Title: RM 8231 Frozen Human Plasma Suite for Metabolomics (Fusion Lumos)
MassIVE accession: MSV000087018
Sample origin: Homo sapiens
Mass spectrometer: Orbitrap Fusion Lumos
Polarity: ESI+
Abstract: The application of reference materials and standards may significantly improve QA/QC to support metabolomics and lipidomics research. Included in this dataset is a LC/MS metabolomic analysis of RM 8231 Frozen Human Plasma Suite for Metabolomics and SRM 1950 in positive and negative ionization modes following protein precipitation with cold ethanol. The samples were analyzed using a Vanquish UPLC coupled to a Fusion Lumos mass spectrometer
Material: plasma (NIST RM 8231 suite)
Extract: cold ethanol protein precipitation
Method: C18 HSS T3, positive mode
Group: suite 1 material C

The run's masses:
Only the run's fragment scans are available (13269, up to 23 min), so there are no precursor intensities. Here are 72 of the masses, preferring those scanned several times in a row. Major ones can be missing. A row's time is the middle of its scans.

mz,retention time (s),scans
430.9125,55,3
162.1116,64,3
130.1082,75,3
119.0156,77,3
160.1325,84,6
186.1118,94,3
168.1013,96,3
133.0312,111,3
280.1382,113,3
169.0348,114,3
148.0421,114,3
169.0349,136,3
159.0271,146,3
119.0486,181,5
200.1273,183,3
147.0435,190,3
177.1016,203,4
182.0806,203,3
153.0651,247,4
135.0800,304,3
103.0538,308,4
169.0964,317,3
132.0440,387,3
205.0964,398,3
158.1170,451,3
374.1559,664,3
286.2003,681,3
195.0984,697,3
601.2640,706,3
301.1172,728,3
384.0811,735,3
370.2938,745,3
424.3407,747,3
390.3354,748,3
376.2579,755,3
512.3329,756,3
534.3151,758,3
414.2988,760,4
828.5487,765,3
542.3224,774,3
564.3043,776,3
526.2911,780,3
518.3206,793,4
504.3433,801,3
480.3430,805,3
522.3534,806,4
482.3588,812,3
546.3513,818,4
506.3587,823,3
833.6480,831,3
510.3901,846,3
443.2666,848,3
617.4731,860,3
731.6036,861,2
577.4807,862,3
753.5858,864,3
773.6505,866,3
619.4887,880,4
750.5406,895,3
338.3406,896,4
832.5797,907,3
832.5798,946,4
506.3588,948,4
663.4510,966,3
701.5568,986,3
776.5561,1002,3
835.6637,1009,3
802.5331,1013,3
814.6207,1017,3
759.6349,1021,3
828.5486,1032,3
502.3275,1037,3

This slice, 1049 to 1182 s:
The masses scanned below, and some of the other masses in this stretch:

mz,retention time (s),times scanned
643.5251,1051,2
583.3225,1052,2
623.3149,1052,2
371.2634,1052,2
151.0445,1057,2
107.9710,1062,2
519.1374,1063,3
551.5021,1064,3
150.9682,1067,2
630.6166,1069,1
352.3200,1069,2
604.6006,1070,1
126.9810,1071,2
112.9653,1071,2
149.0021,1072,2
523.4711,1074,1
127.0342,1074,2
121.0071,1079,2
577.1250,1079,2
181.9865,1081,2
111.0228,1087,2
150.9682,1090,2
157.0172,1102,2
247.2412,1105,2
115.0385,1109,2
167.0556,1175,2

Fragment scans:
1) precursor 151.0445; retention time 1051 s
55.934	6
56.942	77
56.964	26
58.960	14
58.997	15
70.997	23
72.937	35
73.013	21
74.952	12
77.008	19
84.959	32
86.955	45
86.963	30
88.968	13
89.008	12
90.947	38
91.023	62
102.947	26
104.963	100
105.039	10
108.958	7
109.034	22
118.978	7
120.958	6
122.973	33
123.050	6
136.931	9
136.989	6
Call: Losses from the precursor: C2H2O to 109.034, CH2O2 to 105.039, C2H4O2 to 91.023. Formula: undetermined. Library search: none.

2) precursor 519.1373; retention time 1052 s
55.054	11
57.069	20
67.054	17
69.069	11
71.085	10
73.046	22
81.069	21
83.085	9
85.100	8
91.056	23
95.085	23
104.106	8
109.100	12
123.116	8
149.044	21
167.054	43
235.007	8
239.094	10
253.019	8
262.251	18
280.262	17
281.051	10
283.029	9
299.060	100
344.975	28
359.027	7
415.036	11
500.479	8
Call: Fragments with one fitting formula: 149.044 C5H9O5+, 123.116 C9H15+, 109.100 C8H13+, 104.106 C5H14NO+, 95.085 C7H11+, 85.100 C6H13+, 83.085 C6H11+, 81.069 C6H9+, 71.085 C5H11+, 69.069 C5H9+, 67.054 C5H7+, 57.069 C4H9+, 55.054 C4H7+. Formula: undetermined. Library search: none.

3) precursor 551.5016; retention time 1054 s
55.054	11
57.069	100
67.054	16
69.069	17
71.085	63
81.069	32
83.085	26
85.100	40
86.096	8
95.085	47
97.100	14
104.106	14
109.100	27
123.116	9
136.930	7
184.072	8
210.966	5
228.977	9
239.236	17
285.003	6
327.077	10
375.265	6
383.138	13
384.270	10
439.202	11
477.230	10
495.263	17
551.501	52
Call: Ion formula probably C35H67O4+.
Fragment ions: 55.054 C4H7+ | 57.069 C4H9+ | 67.054 C5H7+ | 69.069 C5H9+ | 71.085 C5H11+ | 81.069 C6H9+ | 83.085 C6H11+ | 85.100 C6H13+ | 95.085 C7H11+ | 97.100 C7H13+ | 109.100 C8H13+ | 123.116 C9H15+ | 239.236 C16H31O+ | 551.501 C35H67O4+ precursor

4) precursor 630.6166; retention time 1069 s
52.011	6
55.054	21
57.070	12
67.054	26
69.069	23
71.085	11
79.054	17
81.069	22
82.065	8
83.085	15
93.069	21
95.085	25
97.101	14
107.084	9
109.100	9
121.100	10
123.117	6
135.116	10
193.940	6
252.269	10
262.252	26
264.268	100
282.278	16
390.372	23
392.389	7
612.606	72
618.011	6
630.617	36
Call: The fragments point to ceramide: Cer 18:1;O2/24:1, C42H81NO3, [M+H-H2O]+. Double-bond positions are not determined.
Fragment ions: 55.054 C4H7+ | 57.070 C4H9+ | 67.054 C5H7+ | 69.069 C5H9+ | 71.085 C5H11+ | 79.054 C6H7+ | 81.069 C6H9+ | 82.065 C5H8N+ | 83.085 C6H11+ | 93.069 C7H9+ | 95.085 C7H11+ | 97.101 C7H13+ | 107.084 C8H11+ | 109.100 C8H13+ | 121.100 C9H13+ | 123.117 C9H15+ | 135.116 C10H15+ | 264.268 C18H34N+ | 630.617 C42H80NO2+ precursor

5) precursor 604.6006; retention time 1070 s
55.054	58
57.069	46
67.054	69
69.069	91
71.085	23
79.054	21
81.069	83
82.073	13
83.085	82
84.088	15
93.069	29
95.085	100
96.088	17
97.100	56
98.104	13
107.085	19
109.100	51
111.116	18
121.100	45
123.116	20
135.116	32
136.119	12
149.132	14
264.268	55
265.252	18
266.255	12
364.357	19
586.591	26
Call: Level 3: Cer 18:1;O2/22:0 | C40H79NO3 | [M+H-H2O]+.
Fragment ions: 55.054 C4H7+ | 57.069 C4H9+ | 67.054 C5H7+ | 69.069 C5H9+ | 71.085 C5H11+ | 79.054 C6H7+ | 81.069 C6H9+ | 83.085 C6H11+ | 93.069 C7H9+ | 95.085 C7H11+ | 97.100 C7H13+ | 107.085 C8H11+ | 109.100 C8H13+ | 111.116 C8H15+ | 121.100 C9H13+ | 123.116 C9H15+ | 135.116 C10H15+ | 149.132 C11H17+

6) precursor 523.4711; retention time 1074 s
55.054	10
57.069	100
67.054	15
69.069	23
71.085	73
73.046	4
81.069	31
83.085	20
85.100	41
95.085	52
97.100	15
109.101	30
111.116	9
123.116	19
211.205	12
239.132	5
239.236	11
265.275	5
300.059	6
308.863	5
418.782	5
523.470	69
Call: Ion C33H63O4+, likely [M+H-H2O]+ of C33H64O5; structure open. Estimated probability 0.94. Likely class: Glycerolipids.
Fragment ions: 55.054 C4H7+ | 57.069 C4H9+ | 67.054 C5H7+ | 69.069 C5H9+ | 71.085 C5H11+ | 81.069 C6H9+ | 83.085 C6H11+ | 85.100 C6H13+ | 95.085 C7H11+ | 97.100 C7H13+ | 109.101 C8H13+ | 111.116 C8H15+ | 123.116 C9H15+ | 211.205 C14H27O+ | 239.236 C16H31O+ | 523.470 C33H63O4+ precursor

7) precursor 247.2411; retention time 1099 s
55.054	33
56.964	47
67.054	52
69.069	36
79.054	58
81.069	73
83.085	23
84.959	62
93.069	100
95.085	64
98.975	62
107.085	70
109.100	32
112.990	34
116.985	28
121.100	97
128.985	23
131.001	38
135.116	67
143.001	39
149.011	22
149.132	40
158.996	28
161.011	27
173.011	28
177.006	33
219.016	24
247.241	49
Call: Ion formula C18H31+; adduct and structure open. May be an in-source fragment. Estimated probability 0.92.
Fragment ions: 55.054 C4H7+ | 67.054 C5H7+ | 69.069 C5H9+ | 79.054 C6H7+ | 81.069 C6H9+ | 83.085 C6H11+ | 93.069 C7H9+ | 95.085 C7H11+ | 107.085 C8H11+ | 109.100 C8H13+ | 121.100 C9H13+ | 135.116 C10H15+ | 149.132 C11H17+ (loss of C7H14) | 247.241 C18H31+ precursor

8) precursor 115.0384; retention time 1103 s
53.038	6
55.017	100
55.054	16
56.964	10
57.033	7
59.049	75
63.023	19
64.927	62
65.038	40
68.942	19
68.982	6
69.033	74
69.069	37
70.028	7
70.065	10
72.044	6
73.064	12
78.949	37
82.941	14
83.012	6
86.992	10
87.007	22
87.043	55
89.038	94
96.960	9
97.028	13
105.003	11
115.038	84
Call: Ion C5H7O3+, likely [M+H]+ of C5H6O3; structure open. Estimated probability 0.94.
Candidates for C5H6O3 [M+H]+, with the chance of each: 0.07 CC1=C(O)C(=O)CO1 | 0.04 2-methoxy-2H-furan-5-one, COC1C=CC(=O)O1 | 0.04 3-methoxy-2(5h)-furanone, COC1=CCOC1=O | 0.04 4-Methoxy-2(5H)-furanone, COC1=CC(=O)OC1 | 0.81 other
Fragment ions: 53.038 C4H5+ (loss of CH2O3) | 55.017 C3H3O+ (loss of C2H4O2) | 57.033 C3H5O+ (loss of C2H2O2) | 59.049 C3H7O+ (loss of C2O2) | 69.033 C4H5O+ (loss of CH2O2) | 83.012 C4H3O2+ (loss of CH4O) | 87.007 C3H3O3+ (loss of C2H4) | 87.043 C4H7O2+ (loss of CO) | 97.028 C5H5O2+ (loss of H2O) | 115.038 C5H7O3+ precursor

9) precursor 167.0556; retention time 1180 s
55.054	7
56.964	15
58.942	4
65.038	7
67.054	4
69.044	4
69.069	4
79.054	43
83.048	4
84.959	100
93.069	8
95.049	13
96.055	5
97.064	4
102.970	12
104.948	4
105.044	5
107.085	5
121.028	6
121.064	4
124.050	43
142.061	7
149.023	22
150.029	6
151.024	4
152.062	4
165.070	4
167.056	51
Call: Ion formula probably C6H7N4O2+. The call may need more than this one scan.

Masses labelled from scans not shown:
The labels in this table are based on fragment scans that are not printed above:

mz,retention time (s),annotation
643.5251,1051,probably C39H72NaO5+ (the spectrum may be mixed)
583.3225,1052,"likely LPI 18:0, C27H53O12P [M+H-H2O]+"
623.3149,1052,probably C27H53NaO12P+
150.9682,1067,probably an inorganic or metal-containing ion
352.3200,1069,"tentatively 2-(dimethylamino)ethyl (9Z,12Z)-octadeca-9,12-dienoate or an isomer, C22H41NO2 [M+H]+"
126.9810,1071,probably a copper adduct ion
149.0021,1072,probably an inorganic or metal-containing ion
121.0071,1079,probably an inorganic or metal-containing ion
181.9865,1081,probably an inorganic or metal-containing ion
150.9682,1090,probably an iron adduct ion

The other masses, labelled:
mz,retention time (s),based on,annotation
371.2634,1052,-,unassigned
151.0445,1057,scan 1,unassigned
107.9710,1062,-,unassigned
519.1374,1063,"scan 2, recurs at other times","unassigned (perhaps background, or a peak's tail)"
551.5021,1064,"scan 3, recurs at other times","tentatively C35H67O4+ (perhaps background, or a peak's tail)"
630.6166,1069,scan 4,"Cer 18:1;O2/24:1, C42H81NO3 [M+H-H2O]+"
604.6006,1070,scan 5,"Cer 18:1;O2/22:0, C40H79NO3 [M+H-H2O]+"
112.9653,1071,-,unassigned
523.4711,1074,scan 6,probably C33H64O5 [M+H-H2O]+
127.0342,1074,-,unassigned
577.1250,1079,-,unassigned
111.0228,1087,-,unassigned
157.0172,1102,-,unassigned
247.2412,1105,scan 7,C18H31+
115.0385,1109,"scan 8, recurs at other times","probably C5H6O3 [M+H]+ (perhaps background, or a peak's tail)"
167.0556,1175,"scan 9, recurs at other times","tentatively C6H7N4O2+ (perhaps background, or a peak's tail)"